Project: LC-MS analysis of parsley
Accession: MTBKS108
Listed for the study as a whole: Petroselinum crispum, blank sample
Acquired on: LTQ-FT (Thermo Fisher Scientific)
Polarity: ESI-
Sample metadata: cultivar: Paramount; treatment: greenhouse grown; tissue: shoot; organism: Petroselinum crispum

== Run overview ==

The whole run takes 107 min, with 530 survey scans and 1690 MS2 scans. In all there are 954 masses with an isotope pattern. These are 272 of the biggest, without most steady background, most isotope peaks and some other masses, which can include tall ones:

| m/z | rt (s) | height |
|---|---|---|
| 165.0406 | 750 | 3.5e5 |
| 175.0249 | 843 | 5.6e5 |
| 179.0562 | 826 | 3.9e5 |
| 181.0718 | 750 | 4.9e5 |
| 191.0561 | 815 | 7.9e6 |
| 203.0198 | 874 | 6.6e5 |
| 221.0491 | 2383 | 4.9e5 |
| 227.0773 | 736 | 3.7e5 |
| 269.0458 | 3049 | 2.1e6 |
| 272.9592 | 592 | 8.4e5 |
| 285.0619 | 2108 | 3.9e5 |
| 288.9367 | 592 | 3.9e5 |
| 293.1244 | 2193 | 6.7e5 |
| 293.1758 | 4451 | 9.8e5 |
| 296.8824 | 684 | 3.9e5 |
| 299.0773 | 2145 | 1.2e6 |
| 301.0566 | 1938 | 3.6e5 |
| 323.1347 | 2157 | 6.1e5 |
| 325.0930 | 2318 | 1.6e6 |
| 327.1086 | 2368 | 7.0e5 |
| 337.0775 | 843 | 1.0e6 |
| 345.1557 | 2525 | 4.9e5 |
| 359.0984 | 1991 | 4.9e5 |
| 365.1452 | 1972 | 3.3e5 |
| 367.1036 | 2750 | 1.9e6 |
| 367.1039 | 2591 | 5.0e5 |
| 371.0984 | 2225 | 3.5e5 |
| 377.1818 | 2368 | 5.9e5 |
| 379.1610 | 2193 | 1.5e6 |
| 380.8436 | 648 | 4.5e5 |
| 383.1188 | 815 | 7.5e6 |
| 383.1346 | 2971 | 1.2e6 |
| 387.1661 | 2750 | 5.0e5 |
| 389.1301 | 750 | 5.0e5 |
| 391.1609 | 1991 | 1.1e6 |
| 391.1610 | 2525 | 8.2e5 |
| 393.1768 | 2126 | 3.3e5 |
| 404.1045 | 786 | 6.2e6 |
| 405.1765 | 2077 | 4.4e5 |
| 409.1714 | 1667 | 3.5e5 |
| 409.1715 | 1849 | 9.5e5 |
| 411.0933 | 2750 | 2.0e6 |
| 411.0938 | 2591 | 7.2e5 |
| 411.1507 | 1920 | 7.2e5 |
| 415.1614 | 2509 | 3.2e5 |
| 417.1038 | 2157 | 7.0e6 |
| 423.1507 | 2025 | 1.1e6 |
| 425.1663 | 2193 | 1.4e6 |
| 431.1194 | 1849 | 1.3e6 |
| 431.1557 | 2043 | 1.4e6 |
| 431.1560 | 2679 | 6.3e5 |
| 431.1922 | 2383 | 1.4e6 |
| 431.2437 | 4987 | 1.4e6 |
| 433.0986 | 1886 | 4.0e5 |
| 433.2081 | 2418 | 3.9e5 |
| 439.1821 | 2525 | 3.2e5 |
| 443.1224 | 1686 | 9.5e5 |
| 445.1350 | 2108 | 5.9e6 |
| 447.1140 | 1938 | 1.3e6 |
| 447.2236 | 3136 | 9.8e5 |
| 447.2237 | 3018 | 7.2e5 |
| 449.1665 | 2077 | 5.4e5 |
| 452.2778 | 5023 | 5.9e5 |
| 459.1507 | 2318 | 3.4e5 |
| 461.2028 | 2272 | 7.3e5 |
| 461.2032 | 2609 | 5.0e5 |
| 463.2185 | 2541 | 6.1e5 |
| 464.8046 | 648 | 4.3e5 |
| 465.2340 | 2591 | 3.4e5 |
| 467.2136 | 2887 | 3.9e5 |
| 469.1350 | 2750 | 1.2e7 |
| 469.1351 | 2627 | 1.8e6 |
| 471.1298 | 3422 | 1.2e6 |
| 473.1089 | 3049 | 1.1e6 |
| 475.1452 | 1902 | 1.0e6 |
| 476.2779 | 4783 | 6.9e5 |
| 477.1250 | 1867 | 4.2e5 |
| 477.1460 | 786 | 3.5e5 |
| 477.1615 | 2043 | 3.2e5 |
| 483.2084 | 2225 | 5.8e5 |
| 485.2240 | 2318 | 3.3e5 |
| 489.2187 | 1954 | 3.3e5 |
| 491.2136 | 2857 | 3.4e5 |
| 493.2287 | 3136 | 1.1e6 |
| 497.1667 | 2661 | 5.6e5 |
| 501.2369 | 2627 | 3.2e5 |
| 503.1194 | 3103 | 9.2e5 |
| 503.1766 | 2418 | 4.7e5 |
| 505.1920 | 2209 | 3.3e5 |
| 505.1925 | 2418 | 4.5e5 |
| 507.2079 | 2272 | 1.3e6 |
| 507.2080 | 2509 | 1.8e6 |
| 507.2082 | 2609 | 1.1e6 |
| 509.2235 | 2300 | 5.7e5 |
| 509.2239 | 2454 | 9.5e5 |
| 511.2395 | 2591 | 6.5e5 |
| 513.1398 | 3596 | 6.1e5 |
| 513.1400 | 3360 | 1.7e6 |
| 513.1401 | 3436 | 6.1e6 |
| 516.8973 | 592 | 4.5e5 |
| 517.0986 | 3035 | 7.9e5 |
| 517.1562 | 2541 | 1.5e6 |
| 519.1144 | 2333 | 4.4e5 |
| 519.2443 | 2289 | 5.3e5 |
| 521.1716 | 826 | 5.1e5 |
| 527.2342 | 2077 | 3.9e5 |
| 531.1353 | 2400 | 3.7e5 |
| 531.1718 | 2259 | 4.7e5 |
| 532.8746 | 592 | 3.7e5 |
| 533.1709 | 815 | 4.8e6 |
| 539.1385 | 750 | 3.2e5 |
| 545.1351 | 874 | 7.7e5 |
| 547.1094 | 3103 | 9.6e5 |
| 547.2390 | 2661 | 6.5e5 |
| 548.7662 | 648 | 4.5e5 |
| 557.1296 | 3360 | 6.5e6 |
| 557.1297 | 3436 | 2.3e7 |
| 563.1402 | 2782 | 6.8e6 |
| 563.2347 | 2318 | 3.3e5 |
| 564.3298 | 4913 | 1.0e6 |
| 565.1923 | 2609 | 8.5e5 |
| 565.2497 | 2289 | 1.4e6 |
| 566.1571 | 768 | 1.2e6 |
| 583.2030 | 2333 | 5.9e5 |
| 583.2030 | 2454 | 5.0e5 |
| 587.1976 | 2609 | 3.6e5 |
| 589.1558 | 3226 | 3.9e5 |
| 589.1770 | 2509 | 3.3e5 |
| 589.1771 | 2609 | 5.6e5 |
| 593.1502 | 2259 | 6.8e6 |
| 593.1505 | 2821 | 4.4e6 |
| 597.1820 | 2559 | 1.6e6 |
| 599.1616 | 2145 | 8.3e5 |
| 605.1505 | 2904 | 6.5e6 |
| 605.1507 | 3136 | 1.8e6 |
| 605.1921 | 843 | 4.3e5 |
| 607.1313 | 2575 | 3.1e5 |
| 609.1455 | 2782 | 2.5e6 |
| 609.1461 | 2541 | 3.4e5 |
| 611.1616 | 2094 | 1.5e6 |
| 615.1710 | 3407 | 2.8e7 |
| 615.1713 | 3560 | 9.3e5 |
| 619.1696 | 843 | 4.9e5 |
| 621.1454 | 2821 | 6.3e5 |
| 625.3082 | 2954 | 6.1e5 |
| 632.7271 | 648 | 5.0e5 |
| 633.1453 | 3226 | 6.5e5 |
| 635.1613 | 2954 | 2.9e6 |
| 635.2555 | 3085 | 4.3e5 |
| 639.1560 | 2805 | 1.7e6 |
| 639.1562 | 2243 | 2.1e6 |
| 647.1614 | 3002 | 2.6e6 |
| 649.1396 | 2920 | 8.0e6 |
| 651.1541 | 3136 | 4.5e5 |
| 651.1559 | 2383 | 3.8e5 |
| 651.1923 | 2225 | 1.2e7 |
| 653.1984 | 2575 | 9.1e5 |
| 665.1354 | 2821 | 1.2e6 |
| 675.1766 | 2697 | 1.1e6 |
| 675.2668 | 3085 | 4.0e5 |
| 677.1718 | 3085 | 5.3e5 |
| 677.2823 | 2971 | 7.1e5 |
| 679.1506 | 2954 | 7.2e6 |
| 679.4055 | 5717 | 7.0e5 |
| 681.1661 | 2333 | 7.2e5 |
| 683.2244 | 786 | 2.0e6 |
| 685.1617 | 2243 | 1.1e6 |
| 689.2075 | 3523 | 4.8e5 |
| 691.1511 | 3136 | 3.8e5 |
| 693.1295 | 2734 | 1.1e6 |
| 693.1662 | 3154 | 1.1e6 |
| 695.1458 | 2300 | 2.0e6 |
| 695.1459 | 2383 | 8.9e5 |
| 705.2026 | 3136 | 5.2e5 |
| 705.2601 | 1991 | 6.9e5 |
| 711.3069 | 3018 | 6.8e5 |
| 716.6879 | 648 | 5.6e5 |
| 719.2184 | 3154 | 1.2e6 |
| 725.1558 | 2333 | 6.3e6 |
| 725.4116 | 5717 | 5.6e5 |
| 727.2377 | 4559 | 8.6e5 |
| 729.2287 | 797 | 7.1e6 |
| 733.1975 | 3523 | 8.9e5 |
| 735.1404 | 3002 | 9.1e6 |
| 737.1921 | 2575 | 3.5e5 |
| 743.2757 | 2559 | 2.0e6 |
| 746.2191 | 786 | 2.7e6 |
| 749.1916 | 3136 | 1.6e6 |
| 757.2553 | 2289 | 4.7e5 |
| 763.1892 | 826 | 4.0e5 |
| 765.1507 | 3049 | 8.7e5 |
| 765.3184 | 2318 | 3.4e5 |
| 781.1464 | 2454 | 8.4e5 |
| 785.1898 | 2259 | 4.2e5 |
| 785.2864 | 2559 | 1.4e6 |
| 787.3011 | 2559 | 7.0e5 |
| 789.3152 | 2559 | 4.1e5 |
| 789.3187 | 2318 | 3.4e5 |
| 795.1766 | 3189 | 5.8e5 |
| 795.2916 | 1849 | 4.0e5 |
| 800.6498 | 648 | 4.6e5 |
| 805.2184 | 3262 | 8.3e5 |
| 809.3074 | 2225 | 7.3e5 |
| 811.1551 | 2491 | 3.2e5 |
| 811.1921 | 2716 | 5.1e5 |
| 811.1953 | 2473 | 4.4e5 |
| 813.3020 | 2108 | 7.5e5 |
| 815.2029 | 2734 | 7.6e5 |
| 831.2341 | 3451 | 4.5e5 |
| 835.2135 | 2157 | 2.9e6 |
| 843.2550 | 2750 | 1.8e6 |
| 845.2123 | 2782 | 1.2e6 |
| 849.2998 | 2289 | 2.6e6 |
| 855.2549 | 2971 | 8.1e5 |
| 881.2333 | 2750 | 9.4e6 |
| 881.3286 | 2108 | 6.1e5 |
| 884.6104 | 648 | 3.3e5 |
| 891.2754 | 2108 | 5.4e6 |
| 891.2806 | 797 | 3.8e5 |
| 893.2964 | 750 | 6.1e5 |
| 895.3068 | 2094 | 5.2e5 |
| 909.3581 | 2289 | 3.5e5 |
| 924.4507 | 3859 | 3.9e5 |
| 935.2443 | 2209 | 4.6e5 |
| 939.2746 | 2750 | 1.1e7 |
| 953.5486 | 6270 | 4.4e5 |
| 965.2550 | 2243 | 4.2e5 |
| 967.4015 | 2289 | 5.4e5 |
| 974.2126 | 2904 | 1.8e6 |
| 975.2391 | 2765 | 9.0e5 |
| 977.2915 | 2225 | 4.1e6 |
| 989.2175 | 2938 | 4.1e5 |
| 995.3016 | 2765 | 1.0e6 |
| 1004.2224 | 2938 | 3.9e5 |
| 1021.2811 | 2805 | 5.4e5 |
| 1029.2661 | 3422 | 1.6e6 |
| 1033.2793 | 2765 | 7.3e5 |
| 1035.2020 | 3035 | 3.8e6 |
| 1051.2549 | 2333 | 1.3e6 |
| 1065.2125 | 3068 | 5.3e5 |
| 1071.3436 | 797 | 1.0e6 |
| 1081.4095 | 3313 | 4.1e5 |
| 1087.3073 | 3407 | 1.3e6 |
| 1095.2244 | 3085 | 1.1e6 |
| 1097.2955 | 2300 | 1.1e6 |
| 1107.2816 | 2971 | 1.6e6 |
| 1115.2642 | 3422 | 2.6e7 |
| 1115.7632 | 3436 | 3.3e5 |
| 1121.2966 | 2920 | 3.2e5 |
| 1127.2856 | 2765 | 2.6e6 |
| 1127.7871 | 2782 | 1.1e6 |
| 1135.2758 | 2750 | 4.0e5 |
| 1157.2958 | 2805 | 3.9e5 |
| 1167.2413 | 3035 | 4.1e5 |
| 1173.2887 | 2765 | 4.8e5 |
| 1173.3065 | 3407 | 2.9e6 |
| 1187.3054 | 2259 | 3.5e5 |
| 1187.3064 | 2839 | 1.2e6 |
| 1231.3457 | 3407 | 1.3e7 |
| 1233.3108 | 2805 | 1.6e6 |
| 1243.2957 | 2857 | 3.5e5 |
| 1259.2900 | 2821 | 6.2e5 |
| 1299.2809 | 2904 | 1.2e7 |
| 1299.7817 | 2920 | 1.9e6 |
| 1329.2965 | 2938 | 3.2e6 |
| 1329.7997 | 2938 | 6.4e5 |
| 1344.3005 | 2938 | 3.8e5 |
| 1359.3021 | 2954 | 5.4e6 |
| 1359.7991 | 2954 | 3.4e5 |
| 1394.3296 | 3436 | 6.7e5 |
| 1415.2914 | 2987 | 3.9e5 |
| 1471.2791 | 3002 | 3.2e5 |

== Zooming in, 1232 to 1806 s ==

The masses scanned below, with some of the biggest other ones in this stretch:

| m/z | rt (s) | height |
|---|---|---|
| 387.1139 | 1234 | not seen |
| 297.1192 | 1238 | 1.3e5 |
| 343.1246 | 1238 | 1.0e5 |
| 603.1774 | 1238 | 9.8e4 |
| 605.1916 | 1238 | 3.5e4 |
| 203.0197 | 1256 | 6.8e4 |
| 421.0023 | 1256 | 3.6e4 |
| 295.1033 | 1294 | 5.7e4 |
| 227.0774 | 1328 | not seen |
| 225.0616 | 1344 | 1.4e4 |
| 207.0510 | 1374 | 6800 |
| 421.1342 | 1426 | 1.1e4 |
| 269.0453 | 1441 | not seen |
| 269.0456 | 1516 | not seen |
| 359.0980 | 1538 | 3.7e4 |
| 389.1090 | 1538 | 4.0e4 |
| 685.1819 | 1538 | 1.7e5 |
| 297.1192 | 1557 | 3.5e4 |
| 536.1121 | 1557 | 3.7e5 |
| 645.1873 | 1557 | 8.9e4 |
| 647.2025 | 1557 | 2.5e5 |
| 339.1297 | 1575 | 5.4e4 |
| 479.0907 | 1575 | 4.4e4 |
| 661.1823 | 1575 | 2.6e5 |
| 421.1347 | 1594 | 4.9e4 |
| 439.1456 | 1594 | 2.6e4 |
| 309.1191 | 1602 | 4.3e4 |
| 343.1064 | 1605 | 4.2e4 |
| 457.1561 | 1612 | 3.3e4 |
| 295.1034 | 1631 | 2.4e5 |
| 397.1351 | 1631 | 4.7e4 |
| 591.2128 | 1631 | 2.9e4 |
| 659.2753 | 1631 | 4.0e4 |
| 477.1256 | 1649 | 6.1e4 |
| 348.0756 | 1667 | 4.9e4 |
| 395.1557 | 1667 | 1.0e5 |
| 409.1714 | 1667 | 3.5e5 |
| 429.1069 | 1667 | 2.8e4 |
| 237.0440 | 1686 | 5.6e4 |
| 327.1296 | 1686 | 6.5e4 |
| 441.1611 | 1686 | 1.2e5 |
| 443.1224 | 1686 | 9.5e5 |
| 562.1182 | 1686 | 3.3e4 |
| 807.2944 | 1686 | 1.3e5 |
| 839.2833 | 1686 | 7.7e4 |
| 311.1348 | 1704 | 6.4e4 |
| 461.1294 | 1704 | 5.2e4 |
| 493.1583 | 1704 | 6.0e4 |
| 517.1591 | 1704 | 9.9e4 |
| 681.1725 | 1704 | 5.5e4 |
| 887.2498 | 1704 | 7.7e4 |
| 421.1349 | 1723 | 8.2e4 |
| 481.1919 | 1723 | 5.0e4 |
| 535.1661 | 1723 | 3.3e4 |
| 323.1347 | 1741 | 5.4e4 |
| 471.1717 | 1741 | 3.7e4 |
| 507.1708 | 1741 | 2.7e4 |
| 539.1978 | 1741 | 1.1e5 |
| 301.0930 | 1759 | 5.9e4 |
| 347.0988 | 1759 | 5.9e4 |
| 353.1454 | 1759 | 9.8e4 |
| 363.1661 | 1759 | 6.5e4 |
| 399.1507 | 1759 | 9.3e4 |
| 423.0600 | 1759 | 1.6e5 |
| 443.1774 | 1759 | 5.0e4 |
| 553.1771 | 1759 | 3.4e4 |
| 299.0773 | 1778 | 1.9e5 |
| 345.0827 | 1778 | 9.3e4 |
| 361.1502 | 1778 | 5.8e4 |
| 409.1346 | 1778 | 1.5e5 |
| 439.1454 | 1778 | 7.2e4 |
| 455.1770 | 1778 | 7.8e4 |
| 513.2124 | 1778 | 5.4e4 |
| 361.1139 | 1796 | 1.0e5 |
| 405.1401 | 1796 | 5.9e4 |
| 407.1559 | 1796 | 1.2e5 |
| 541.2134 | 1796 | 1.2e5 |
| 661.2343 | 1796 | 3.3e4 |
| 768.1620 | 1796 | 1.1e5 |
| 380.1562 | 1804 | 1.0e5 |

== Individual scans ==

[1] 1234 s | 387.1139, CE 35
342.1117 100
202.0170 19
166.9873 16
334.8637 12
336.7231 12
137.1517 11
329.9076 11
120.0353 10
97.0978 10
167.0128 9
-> Best ion formula, uncertain: C13H23O13-. A better scan would help confirm this. Much of the strong signal is not assigned to this ion.

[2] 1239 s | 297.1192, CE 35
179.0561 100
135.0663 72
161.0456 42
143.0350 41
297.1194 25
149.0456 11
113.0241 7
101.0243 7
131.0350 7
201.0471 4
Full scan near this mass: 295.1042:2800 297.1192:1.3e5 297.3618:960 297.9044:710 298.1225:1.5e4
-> Ion formula C11H21O9-; adduct and structure open.
Peaks:
m/z 297.1194 C11H21O9- (precursor)
m/z 179.0561 C6H11O6-
m/z 161.0456 C6H9O5-
m/z 149.0456 C5H9O5-
m/z 143.0350 C6H7O4-
m/z 135.0663 C5H11O4-
m/z 131.0350 C5H7O4-
m/z 113.0241 C5H5O3-
m/z 101.0243 C4H5O3-

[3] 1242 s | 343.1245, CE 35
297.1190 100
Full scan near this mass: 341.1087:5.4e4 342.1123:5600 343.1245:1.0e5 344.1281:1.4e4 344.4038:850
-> Ion formula C12H23O11-; adduct and structure open.
Peaks:
m/z 297.1190 C11H21O9-

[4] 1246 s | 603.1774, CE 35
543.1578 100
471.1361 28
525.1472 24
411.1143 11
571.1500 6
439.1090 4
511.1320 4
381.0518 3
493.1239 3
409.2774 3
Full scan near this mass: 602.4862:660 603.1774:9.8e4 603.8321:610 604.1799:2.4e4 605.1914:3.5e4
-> Level 4: C22H35O19-.
Peaks:
m/z 571.1500 C21H31O18-
m/z 543.1578 C20H31O17-
m/z 525.1472 C20H29O16-
m/z 471.1361 C17H27O15-
m/z 411.1143 C15H23O13-

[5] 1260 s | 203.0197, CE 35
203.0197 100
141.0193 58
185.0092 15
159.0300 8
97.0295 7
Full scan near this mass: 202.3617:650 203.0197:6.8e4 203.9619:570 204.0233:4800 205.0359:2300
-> C7H7O7-; most likely C7H8O7 as [M-H]-. No structure assigned.
Peaks:
m/z 203.0197 C7H7O7- (precursor)
m/z 185.0092 C7H5O6-
m/z 159.0300 C6H7O5-
m/z 141.0193 C6H5O4-
m/z 97.0295 C5H5O2-

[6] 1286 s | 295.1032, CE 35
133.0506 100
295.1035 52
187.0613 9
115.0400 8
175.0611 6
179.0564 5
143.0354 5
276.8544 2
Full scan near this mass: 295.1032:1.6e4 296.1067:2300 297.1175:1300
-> Ion formula C11H19O9-; adduct and structure open.
Peaks:
m/z 295.1035 C11H19O9- (precursor)
m/z 187.0613 C8H11O5-
m/z 179.0564 C6H11O6-
m/z 175.0611 C7H11O5-
m/z 143.0354 C6H7O4-
m/z 133.0506 C5H9O4-
m/z 115.0400 C5H7O3-

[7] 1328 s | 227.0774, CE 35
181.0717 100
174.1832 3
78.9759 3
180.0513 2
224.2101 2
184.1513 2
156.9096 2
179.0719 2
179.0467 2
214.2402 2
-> Ion formula C7H15O8-; adduct and structure open.
Peaks:
m/z 181.0717 C6H13O6-

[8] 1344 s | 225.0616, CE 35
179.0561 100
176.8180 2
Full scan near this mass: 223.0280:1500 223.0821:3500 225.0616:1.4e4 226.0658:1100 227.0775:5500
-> Ion formula C7H13O8-; adduct and structure open.
Peaks:
m/z 179.0561 C6H11O6-

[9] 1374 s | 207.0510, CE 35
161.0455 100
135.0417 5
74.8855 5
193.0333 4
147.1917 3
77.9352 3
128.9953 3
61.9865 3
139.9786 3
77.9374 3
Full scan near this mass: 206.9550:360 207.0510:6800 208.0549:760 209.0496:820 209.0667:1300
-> Ion formula C7H11O7-; adduct and structure open.
Peaks:
m/z 161.0455 C6H9O5-

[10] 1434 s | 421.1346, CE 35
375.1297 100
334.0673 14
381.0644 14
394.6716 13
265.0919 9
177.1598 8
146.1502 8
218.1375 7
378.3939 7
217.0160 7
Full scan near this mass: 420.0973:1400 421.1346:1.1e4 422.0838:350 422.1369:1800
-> Ion formula C17H25O12-; adduct and structure open.
Peaks:
m/z 375.1297 C16H23O10-
m/z 265.0919 C10H17O8-

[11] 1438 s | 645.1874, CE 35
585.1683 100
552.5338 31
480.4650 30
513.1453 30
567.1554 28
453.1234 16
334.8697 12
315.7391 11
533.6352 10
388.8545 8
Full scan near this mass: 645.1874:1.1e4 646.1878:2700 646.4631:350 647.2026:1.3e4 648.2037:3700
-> Mass differences fit C2H4O2 to 585.1683, C5H8O4 to 513.1453.

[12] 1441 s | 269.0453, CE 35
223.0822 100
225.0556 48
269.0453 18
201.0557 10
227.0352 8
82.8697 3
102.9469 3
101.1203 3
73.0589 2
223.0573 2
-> Best ion formula, uncertain: C15H9O5-. The call may need more than this one scan. Much of the strong signal is not assigned to this ion.

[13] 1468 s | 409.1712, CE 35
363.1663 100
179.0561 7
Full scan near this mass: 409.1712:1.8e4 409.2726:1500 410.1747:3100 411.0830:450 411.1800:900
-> Ion formula C17H29O11-; adduct and structure open.
Peaks:
m/z 363.1663 C16H27O9-
m/z 179.0561 C6H11O6-

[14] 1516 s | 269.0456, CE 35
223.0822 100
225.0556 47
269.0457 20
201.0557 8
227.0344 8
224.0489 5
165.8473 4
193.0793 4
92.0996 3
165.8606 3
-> Best ion formula, uncertain: C15H9O5-. The call may need more than this one scan. Much of the strong signal is not assigned to this ion.

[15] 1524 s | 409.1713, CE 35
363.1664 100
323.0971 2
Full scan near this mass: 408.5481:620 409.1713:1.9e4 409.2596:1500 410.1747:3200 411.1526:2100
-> Best ion formula, uncertain: C17H29O11-.
Peaks:
m/z 363.1664 C16H27O9-

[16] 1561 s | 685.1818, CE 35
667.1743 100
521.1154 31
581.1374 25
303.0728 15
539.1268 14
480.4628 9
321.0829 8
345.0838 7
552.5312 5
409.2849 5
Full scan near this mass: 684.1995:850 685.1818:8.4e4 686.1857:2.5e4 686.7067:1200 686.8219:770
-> Formula candidates: C39H29N2O10- 0.63. Assuming C39H29N2O10-: assigned ions: 667.1743 C39H27N2O9-, 581.1374 C35H21N2O7-, 521.1154 C33H17N2O5-, 303.0728 C12H15O9-.

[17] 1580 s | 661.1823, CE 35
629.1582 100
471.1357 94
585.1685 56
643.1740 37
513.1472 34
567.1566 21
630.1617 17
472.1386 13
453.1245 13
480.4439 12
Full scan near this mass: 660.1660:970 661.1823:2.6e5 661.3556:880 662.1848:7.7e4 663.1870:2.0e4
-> Best ion formula, uncertain: C24H37O21-.
Peaks:
m/z 643.1740 C24H35O20-
m/z 629.1582 C23H33O20-
m/z 585.1685 C22H33O18-
m/z 567.1566 C22H31O17-
m/z 513.1472 C19H29O16-
m/z 471.1357 C17H27O15-
m/z 453.1245 C17H25O14-

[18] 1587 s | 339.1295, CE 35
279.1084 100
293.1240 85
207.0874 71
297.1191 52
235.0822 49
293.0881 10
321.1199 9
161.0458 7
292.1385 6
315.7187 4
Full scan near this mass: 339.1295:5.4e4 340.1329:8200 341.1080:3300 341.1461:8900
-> Mass differences fit C2H2O to 297.1191, CH2O2 to 293.1240, C2H4O2 to 279.1084, C5H8O4 to 207.0874.

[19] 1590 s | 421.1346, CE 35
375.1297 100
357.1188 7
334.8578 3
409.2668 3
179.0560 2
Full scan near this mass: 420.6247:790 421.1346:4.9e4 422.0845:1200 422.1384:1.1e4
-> Ion formula C17H25O12-; adduct and structure open.
Peaks:
m/z 375.1297 C16H23O10-
m/z 357.1188 C16H21O9-

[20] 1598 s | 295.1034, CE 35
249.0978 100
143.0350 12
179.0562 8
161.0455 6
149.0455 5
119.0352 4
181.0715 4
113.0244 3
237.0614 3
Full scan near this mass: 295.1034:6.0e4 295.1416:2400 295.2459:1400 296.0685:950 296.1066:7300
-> Ion formula C11H19O9-; adduct and structure open.
Peaks:
m/z 249.0978 C10H17O7-
m/z 179.0562 C6H11O6-
m/z 161.0455 C6H9O5-
m/z 149.0455 C5H9O5-
m/z 143.0350 C6H7O4-
m/z 119.0352 C4H7O4-

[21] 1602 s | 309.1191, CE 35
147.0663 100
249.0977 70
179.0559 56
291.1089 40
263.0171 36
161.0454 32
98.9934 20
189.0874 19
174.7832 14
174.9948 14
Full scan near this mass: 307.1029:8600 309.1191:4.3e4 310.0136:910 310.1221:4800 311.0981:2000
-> Ion formula C12H21O9-; adduct and structure open.
Peaks:
m/z 291.1089 C12H19O8-
m/z 249.0977 C10H17O7-
m/z 179.0559 C6H11O6-
m/z 161.0454 C6H9O5-
m/z 147.0663 C6H11O4-

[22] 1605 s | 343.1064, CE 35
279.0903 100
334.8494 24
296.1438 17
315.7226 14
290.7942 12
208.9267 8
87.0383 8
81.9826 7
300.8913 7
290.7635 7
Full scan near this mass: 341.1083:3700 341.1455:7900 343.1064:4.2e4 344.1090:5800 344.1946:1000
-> Formula candidates: C14H20N2O6P- 0.11. Mass differences fit CH2O2 + H2O to 279.0903.

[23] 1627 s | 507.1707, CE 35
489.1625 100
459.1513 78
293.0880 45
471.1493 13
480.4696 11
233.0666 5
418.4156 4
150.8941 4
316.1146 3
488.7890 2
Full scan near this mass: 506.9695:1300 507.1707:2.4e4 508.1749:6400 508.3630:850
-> C21H31O14-; most likely C21H32O14 as [M-H]-. No structure assigned.
Peaks:
m/z 489.1625 C21H29O13-
m/z 471.1493 C21H27O12-
m/z 459.1513 C20H27O12-
m/z 293.0880 C11H17O9-
m/z 233.0666 C9H13O7-

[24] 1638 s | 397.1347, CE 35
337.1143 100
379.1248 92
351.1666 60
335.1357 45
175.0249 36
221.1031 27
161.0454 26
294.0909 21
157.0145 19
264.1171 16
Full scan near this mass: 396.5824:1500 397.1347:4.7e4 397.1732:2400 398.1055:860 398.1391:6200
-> Ion formula C15H25O12-; adduct and structure open.
Peaks:
m/z 379.1248 C15H23O11-
m/z 337.1143 C13H21O10-
m/z 335.1357 C14H23O9-
m/z 221.1031 C9H17O6-
m/z 175.0249 C6H7O6-
m/z 161.0454 C6H9O5-
m/z 157.0145 C6H5O5-

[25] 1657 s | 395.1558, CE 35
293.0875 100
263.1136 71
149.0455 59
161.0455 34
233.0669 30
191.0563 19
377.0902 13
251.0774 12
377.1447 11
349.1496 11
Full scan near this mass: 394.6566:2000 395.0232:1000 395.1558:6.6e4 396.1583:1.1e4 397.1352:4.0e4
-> Ion formula C16H27O11-; adduct and structure open.
Peaks:
m/z 377.1447 C16H25O10-
m/z 349.1496 C15H25O9-
m/z 293.0875 C11H17O9-
m/z 263.1136 C11H19O7-
m/z 251.0774 C9H15O8-
m/z 233.0669 C9H13O7-
m/z 191.0563 C7H11O6-
m/z 161.0455 C6H9O5-
m/z 149.0455 C5H9O5-

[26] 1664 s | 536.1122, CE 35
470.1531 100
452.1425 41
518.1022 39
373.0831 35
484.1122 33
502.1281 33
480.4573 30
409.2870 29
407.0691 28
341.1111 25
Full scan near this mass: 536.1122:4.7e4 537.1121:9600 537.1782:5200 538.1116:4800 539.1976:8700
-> Mass differences fit H2O to 518.1022, C5H7NO3 to 407.0691.

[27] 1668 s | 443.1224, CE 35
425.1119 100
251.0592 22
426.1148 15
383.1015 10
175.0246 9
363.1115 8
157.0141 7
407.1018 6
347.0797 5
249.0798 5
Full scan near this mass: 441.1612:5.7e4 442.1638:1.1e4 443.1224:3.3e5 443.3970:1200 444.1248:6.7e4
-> Mass differences fit H2O to 425.1119, C2H4O2 to 383.1015.

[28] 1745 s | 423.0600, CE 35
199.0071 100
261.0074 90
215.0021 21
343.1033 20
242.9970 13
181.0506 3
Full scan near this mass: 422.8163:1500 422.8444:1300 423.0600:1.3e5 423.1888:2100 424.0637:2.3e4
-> C15H19O12S-; most likely C15H20O12S as [M-H]-. No structure assigned.
Peaks:
m/z 343.1033 C15H19O9-
m/z 261.0074 C9H9O7S-
m/z 242.9970 C9H7O6S-
m/z 215.0021 C8H7O5S-
m/z 199.0071 C8H7O4S-
Ranked candidates for C15H20O12S [M-H]-:
0.07 O=C(O)C(Cc1ccc(OS(=O)(=O)O)cc1)OC1OC(CO)C(O)C(O)C1O (in silico)
0.05 O=C(OC1OC(CO)C(O)C(O)C1O)C(O)Cc1ccc(OS(=O)(=O)O)cc1 (in silico)
0.88 not listed

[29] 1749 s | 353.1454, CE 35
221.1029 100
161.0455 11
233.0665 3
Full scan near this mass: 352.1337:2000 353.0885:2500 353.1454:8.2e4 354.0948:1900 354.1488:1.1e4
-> Ion formula C14H25O10-; adduct and structure open.
Peaks:
m/z 221.1029 C9H17O6-
m/z 161.0455 C6H9O5-

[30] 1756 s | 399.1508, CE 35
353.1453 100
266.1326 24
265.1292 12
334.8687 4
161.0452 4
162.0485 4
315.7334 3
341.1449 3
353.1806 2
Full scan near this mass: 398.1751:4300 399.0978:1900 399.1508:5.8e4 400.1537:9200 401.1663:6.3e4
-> Ion formula C15H27O12-; adduct and structure open.
Peaks:
m/z 353.1453 C14H25O10-
m/z 265.1292 C11H21O7-

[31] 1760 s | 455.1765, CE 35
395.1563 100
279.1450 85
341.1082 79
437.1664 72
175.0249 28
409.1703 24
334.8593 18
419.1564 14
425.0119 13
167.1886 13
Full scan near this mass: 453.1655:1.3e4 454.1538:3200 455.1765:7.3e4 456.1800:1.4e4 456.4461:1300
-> Ion formula C18H31O13-; adduct and structure open.
Peaks:
m/z 437.1664 C18H29O12-
m/z 419.1564 C18H27O11-
m/z 409.1703 C17H29O11-
m/z 395.1563 C16H27O11-
m/z 341.1082 C12H21O11-
m/z 279.1450 C12H23O7-
m/z 175.0249 C6H7O6-

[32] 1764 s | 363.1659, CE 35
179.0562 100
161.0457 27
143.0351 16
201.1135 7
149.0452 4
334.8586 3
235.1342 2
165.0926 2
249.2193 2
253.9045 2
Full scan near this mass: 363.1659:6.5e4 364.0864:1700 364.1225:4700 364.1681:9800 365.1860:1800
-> C16H27O9-; most likely C16H28O9 as [M-H]-. No structure assigned.
Peaks:
m/z 201.1135 C10H17O4-
m/z 179.0562 C6H11O6-
m/z 161.0457 C6H9O5-
m/z 143.0351 C6H7O4-

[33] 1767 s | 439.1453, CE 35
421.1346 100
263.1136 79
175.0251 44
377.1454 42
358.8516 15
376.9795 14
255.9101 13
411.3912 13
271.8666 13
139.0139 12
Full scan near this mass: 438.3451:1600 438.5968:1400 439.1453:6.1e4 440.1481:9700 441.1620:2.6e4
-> Best ion formula, uncertain: C17H27O13-.
Peaks:
m/z 421.1346 C17H25O12-
m/z 377.1454 C16H25O10-
m/z 263.1136 C11H19O7-
m/z 175.0251 C6H7O6-

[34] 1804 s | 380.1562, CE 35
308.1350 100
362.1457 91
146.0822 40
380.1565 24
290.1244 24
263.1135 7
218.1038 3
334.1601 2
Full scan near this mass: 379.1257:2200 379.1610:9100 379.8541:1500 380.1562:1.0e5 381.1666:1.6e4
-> C15H26NO10-; most likely C15H27NO10 as [M-H]-. No structure assigned.
Peaks:
m/z 380.1565 C15H26NO10- (precursor)
m/z 362.1457 C15H24NO9-
m/z 308.1350 C12H22NO8-
m/z 290.1244 C12H20NO7-
m/z 263.1135 C11H19O7-
m/z 146.0822 C6H12NO3-
Ranked candidates for C15H27NO10 [M-H]-:
0.08 CC(C)(COC1OC(CO)C(O)C(O)C1O)C(O)C(=O)NCCC(=O)O
0.07 O=C(O)CCOCC(COCCC(=O)O)(COCCC(=O)O)NCCO
0.85 not listed

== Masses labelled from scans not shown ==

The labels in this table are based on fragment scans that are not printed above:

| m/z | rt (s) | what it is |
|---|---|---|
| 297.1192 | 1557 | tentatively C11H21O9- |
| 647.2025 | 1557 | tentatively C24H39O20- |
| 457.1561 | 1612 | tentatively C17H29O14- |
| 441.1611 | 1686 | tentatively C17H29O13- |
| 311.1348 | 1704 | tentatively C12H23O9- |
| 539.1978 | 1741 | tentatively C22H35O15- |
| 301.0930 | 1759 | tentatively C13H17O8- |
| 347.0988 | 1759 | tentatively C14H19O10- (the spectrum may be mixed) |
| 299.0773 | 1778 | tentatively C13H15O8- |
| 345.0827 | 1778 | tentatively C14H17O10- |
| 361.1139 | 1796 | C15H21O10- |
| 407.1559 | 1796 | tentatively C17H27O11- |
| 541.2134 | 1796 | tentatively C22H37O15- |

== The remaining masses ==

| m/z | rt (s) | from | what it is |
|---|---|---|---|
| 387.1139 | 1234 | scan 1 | tentatively C13H23O13- (the spectrum may be mixed) (not in the survey scan, so doubtful) |
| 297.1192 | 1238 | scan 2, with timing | C11H21O9-, probably an in-source fragment of the molecule that gives 343.1246 (C12H23O11-) |
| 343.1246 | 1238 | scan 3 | C12H23O11- |
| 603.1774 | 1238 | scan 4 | C22H35O19- |
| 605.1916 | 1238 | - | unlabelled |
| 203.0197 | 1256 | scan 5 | probably C7H8O7 [M-H]- |
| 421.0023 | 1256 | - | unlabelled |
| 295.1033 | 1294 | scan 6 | C11H19O9- |
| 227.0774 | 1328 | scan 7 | C7H15O8- (not in the survey scan, so doubtful) |
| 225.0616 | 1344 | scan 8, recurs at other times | C7H13O8- (perhaps background, or a peak's tail) |
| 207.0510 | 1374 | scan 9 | C7H11O7- |
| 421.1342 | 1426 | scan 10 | C17H25O12- |
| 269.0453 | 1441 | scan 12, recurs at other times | tentatively C15H9O5- (the spectrum may be mixed) (not in the survey scan, so doubtful) (perhaps background, or a peak's tail) |
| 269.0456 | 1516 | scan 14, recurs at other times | tentatively C15H9O5- (the spectrum may be mixed) (not in the survey scan, so doubtful) (perhaps background, or a peak's tail) |
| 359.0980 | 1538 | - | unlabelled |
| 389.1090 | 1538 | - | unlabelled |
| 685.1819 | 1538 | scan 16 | unlabelled |
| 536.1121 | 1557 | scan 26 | unlabelled |
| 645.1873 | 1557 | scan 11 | unlabelled |
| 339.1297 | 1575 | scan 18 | unlabelled |
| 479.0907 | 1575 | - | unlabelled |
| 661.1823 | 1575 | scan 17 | tentatively C24H37O21- |
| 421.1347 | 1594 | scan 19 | C17H25O12- |
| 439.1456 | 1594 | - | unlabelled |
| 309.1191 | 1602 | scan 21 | C12H21O9- |
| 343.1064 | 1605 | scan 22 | unlabelled |
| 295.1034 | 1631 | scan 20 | C11H19O9- |
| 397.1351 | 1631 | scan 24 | C15H25O12- |
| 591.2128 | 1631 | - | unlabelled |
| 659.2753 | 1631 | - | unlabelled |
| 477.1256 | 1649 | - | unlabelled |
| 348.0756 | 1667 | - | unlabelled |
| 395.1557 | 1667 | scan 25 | C16H27O11- |
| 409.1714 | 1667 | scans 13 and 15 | C17H29O11- |
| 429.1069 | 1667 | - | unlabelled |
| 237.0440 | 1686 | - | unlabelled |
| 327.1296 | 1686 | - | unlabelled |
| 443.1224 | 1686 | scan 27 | unlabelled |
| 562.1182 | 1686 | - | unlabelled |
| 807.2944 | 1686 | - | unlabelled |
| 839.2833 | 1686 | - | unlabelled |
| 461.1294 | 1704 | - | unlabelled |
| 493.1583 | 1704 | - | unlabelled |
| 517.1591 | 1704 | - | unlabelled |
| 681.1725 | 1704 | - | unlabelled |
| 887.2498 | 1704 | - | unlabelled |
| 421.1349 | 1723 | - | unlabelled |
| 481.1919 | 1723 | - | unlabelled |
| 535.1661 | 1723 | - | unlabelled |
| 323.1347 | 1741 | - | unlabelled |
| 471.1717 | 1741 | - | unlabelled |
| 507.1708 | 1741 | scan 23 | probably C21H32O14 [M-H]- |
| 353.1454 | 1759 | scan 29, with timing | C14H25O10-, probably an in-source fragment of the molecule that gives 399.1507 (C15H27O12-) |
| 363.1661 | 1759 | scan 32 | probably C16H28O9 [M-H]- |
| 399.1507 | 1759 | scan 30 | C15H27O12- |
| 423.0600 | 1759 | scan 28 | probably C15H20O12S [M-H]- |
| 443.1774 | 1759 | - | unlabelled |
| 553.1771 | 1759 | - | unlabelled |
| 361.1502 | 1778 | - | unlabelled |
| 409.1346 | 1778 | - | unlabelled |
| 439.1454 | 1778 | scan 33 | tentatively C17H27O13- |
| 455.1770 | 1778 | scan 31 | C18H31O13- |
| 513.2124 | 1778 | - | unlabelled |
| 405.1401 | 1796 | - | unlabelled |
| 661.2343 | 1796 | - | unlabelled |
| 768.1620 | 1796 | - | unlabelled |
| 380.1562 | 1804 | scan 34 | probably C15H27NO10 [M-H]- |